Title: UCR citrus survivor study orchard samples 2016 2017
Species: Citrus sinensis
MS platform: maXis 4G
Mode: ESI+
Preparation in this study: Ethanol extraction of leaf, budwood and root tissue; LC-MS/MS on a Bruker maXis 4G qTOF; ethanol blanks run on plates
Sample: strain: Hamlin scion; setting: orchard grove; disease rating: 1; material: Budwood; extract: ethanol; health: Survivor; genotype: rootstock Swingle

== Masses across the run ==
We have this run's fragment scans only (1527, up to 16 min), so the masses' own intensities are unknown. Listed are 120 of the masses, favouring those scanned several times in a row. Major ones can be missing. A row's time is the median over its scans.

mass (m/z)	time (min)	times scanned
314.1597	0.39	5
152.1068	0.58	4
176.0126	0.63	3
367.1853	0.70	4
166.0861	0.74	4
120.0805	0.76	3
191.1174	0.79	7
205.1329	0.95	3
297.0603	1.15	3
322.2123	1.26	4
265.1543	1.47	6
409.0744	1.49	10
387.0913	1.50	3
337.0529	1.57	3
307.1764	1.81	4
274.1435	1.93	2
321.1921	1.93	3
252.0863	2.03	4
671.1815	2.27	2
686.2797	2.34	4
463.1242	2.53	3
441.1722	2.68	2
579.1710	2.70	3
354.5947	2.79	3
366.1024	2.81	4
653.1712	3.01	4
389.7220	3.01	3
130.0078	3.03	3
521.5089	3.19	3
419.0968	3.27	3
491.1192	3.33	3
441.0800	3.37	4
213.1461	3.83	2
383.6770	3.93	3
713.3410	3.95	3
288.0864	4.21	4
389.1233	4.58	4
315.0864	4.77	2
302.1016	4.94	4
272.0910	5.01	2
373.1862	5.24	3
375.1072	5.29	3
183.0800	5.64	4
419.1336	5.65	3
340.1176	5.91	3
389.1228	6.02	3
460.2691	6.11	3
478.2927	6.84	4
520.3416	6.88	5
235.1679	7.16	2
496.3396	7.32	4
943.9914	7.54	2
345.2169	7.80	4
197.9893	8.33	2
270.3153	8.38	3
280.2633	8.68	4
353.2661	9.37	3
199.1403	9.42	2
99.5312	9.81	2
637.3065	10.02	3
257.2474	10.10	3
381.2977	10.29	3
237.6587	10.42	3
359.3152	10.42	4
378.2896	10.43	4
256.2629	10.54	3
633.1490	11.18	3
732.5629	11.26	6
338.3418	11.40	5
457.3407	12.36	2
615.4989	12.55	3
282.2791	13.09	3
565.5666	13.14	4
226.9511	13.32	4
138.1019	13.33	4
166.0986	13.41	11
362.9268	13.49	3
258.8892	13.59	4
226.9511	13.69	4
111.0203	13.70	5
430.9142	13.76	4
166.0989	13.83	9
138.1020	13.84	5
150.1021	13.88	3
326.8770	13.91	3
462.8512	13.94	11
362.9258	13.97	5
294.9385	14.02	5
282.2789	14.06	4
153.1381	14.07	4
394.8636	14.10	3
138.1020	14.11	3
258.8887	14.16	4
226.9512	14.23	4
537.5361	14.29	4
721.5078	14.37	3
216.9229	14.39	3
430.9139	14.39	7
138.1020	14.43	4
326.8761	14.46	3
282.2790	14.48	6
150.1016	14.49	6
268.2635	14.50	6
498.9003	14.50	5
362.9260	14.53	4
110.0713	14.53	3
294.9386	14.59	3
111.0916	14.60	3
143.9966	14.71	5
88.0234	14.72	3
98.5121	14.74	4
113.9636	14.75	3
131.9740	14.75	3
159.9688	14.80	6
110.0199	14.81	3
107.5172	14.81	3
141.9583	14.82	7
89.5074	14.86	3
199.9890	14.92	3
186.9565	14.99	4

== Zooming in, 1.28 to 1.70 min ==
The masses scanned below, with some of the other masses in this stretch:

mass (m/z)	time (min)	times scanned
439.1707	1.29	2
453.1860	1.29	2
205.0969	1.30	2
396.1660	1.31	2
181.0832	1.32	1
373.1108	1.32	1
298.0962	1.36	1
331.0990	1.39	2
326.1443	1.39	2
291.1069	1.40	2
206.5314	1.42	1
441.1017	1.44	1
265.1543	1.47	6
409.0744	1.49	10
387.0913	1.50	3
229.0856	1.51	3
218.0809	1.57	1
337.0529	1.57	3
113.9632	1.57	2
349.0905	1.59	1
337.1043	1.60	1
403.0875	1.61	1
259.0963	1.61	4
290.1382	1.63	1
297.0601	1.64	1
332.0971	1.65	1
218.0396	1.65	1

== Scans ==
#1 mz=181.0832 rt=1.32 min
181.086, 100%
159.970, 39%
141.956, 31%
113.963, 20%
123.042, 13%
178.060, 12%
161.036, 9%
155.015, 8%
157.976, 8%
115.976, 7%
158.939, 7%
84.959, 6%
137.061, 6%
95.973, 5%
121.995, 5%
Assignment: Likely inorganic or metal-containing ion. This scan alone may not settle the call. Confidence 0.78.

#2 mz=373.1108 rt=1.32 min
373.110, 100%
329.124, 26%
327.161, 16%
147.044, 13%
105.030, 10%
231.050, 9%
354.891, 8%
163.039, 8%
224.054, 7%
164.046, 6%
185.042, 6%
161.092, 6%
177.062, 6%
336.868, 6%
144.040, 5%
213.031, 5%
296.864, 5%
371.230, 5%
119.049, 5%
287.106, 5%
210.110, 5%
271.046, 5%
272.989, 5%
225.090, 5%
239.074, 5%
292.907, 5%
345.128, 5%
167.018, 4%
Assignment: Ion formula probably C14H22NaO10+. This scan alone may not settle the call.

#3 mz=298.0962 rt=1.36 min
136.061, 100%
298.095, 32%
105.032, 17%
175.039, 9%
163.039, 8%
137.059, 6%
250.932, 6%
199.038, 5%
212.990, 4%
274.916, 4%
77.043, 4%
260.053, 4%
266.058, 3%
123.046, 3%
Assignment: Likely 5'-methylthioadenosine, CSCC1OC(n2cnc3c(N)ncnc32)C(O)C1O (C11H15N5O3S, [M+H]+). Confidence 0.75.
Peak formulas, by exact mass:
298.095 precursor
137.059 C8H9O2+
136.061 C5H6N5+ protonated adenine
Chance of each structure for C11H15N5O3S [M+H]+:
5'-methylthioadenosine, CSCC1OC(n2cnc3c(N)ncnc32)C(O)C1O 0.75
something else 0.25

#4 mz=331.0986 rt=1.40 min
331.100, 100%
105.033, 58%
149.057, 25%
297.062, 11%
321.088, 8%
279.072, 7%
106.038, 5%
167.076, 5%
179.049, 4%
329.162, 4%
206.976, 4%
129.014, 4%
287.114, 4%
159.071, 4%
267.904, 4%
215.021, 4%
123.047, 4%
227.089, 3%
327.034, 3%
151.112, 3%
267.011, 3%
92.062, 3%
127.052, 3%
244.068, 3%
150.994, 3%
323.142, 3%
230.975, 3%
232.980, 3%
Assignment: C12H20NaO9+; most likely C12H20O9 as [M+Na]+. No structure assigned. Another ion of the same compound would help confirm this. Confidence 0.88.
Peak formulas, by exact mass:
331.100 precursor
279.072 C10H15O9+ loss of C2H5Na
230.975 C5H4NaO9+
151.112 C10H15O+
149.057 C7H10NaO2+
105.033 C7H5O+

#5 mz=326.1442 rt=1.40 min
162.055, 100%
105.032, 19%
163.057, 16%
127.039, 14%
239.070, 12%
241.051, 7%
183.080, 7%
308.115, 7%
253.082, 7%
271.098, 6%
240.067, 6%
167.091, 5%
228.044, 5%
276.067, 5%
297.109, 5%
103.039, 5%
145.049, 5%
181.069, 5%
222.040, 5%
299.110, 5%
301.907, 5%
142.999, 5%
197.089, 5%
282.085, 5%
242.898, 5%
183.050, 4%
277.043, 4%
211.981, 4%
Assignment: Elutes with scan 4, and together they fit one molecule, C12H20O9, as [M+Na]+ there and [M+NH4]+ here. That would make the ion C12H24NO9+.
Peak formulas, by exact mass:
183.050 C5H11O7+
181.069 C6H13O6+
167.091 C6H15O5+
162.055 C9H8NO2+
145.049 C6H9O4+
127.039 C6H7O3+
105.032 C7H5O+
103.039 C4H7O3+

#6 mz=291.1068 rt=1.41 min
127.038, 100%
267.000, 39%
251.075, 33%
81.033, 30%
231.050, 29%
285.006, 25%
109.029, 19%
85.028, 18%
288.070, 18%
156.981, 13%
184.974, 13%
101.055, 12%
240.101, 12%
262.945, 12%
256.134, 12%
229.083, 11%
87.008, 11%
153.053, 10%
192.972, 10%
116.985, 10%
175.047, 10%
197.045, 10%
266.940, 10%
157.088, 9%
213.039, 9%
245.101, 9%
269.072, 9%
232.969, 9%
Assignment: Ion formula probably C12H19O8+. Confidence 0.63.
Peak formulas, by exact mass:
251.075 C9H15O8+ loss of C3H4
245.101 C11H17O6+ loss of CH2O2
231.050 C9H11O7+ loss of C3H8O
213.039 C9H9O6+
197.045 C9H9O5+
153.053 C8H9O3+
127.038 C6H7O3+
109.029 C6H5O2+
87.008 C3H3O3+
85.028 C4H5O2+
81.033 C5H5O+
Chance of each structure for C12H18O8 [M+H]+:
CC(=O)OC1C(O)OC2COC(C)OC2C1OC(C)=O 0.14
something else 0.86

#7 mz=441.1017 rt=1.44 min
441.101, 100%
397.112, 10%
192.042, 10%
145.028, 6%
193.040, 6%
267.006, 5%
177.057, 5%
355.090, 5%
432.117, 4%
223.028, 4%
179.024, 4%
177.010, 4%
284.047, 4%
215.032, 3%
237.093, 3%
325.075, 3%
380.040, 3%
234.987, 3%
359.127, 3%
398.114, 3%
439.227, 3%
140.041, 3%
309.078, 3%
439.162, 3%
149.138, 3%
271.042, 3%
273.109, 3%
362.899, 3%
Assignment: Ion formula probably C17H22NaO12+. This scan alone may not settle the call.

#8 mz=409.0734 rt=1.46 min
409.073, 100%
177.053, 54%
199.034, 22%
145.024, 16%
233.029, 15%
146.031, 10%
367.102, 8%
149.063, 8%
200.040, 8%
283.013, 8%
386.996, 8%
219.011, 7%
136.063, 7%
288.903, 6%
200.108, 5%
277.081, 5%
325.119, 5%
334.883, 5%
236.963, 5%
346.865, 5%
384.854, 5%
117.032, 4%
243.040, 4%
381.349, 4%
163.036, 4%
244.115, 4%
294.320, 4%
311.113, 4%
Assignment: Composition C16H18NaO11+; not identified further. This scan alone may not settle the call.

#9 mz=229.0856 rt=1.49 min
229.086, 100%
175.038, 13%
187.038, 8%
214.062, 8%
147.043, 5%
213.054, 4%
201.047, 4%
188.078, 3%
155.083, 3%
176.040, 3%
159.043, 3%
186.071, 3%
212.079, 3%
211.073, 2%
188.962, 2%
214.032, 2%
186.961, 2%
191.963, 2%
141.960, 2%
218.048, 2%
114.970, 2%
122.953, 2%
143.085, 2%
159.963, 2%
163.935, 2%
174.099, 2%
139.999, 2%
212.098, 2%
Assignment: Composition C14H13O3+; not identified further.

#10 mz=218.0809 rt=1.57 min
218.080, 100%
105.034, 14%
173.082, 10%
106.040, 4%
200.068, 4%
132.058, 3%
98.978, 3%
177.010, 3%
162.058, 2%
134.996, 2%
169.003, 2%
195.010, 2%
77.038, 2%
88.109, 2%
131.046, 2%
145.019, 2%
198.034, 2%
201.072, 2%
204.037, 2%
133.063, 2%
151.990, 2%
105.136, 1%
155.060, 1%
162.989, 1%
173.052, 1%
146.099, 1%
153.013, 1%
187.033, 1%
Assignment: C12H12NO3+; most likely C12H11NO3 as [M+H]+. No structure assigned.

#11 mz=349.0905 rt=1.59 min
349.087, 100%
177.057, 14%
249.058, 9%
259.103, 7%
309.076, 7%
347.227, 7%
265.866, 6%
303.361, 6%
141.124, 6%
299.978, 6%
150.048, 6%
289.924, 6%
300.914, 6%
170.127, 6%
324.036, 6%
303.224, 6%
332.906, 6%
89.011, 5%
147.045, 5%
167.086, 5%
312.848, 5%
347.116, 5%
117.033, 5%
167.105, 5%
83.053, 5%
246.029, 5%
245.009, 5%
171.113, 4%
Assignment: Ion formula probably C15H18NaO8+. Another ion of the same compound would help confirm this.

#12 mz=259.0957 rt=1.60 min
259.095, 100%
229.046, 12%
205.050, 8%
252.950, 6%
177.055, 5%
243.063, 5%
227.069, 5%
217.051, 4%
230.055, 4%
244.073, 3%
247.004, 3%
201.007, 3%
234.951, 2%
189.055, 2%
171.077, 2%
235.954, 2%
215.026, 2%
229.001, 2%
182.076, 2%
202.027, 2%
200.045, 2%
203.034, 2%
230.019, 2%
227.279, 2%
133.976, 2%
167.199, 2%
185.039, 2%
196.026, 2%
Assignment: Ion formula probably C15H15O4+.

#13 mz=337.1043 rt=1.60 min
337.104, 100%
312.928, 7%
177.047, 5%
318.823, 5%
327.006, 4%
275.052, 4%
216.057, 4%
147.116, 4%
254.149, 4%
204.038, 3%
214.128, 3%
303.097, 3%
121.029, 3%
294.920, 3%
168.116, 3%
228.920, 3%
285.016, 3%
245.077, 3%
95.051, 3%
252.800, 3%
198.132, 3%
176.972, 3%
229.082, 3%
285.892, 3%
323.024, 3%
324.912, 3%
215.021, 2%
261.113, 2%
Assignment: Ion formula probably C18H18NaO5+. This scan alone may not settle the call.

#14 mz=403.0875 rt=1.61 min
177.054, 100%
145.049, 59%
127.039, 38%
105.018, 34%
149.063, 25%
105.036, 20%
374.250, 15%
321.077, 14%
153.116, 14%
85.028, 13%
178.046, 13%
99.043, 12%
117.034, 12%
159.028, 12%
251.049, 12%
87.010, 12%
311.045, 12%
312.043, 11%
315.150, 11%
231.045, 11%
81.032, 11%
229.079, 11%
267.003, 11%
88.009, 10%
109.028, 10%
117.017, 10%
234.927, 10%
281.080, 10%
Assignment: Ion formula probably C16H19O12+. This scan alone may not settle the call. Confidence 0.81.
Peak formulas, by exact mass:
177.054 C10H9O3+
159.028 C6H7O5+
145.049 C6H9O4+
127.039 C6H7O3+
117.034 C8H5O+
117.017 C4H5O4+
109.028 C6H5O2+
105.018 C3H5O4+
99.043 C5H7O2+
85.028 C4H5O2+

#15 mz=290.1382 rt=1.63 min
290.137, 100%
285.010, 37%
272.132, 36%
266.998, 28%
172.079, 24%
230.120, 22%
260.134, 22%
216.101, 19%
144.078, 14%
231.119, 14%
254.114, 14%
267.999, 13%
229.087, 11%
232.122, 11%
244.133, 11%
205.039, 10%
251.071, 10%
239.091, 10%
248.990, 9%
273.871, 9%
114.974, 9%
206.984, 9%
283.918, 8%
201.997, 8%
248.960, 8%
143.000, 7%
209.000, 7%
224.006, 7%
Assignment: Ion formula probably C16H20NO4+.

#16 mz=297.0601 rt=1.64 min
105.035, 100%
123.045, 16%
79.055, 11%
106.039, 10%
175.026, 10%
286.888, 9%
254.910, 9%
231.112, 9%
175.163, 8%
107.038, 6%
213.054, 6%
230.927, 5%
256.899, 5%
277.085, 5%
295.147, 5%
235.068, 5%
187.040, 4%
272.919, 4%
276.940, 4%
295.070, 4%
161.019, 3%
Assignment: C13H13O8+; most likely C13H12O8 as [M+H]+. No structure assigned. This scan alone may not settle the call. Confidence 0.75.
Peak formulas, by exact mass:
187.040 C11H7O3+
123.045 C7H7O2+
105.035 C7H5O+
79.055 C6H7+

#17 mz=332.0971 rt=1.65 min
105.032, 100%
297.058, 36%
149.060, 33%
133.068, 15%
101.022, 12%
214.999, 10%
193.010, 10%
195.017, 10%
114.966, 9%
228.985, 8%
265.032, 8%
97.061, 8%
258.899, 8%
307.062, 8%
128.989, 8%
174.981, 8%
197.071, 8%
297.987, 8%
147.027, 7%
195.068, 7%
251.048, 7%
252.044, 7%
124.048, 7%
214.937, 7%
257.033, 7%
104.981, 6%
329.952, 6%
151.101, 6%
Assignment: C13H18NO9+; most likely C13H14O9 as [M+NH4]+. No structure assigned. This scan alone may not settle the call. Confidence 0.93.
Peak formulas, by exact mass:
297.058 C13H13O8+ loss of H2O + NH3
265.032 C12H9O7+
149.060 C9H9O2+
105.032 C7H5O+
104.981 C2HO5+
Chance of each structure for C13H14O9 [M+NH4]+:
2-benzoyloxy-3,4,5-trihydroxyhexanedioic acid, O=C(OC(C(=O)O)C(O)C(O)C(O)C(=O)O)c1ccccc1 0.45
O=C(OC(C(O)C(=O)O)C(O)C(O)C(=O)O)c1ccccc1 (in silico) 0.04
something else 0.51

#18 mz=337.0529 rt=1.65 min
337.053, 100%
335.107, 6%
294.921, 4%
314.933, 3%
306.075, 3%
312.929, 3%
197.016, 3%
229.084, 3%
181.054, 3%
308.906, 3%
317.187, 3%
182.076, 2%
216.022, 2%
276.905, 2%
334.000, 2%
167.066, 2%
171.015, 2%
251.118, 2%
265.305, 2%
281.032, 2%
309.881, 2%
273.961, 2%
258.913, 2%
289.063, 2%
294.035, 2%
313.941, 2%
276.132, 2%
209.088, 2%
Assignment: Elutes with scan 17, and the two masses fit one molecule, C13H14O9, as [M+NH4]+ there and [M+Na]+ here. The ion is then C13H14NaO9+.

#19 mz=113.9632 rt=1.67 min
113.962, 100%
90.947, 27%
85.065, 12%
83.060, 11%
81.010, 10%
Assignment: Reads as iron adduct ion (FeC2H4NO+). This scan alone may not settle the call. Confidence 0.94.

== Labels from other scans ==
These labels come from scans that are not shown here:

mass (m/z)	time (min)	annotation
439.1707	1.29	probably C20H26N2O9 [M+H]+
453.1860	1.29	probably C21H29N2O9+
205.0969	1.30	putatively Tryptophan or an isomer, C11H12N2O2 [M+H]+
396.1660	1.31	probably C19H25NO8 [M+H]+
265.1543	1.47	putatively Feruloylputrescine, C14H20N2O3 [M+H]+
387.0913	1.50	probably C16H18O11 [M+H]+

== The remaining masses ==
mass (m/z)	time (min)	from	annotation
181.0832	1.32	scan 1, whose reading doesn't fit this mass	unassigned
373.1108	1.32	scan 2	tentatively C14H22NaO10+
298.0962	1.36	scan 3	likely 5'-methylthioadenosine, C11H15N5O3S [M+H]+
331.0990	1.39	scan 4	probably C12H20O9 [M+Na]+
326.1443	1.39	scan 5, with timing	probably [M+NH4]+ of the molecule that gives 331.0990 (C12H20O9)
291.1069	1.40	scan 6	tentatively C12H19O8+
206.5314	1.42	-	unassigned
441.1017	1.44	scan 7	tentatively C17H22NaO12+
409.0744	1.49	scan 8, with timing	probably [M+Na]+ of the molecule that gives 387.0913 (C16H18O11)
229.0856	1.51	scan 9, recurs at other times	probably C14H13O3+ (perhaps background, or a peak's tail)
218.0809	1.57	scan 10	probably C12H11NO3 [M+H]+
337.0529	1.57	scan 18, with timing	probably [M+Na]+ of the molecule that gives 332.0971 (C13H14O9)
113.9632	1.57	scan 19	probably an iron adduct ion
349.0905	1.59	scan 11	tentatively C15H18NaO8+
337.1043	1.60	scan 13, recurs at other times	tentatively C18H18NaO5+ (perhaps background, or a peak's tail)
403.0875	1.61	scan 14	tentatively C16H19O12+
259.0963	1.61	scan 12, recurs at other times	tentatively C15H15O4+ (perhaps background, or a peak's tail)
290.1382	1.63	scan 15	tentatively C16H20NO4+
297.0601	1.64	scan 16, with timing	probably [M+H-H2O]+ of the molecule that gives 332.0971 (C13H14O9)
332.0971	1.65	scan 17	probably C13H14O9 [M+NH4]+
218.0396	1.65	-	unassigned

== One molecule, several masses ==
- At 1.39 min, 2 masses probably come from one molecule, C12H20O9: 331.0990 [M+Na]+ and 326.1443 [M+NH4]+.
- At 1.50 min, 2 masses probably come from one molecule, C16H18O11: 387.0913 [M+H]+ and 409.0744 [M+Na]+.
- At 1.65 min, 3 masses probably come from one molecule, C13H14O9: 332.0971 [M+NH4]+, 337.0529 [M+Na]+ and 297.0601 [M+H-H2O]+.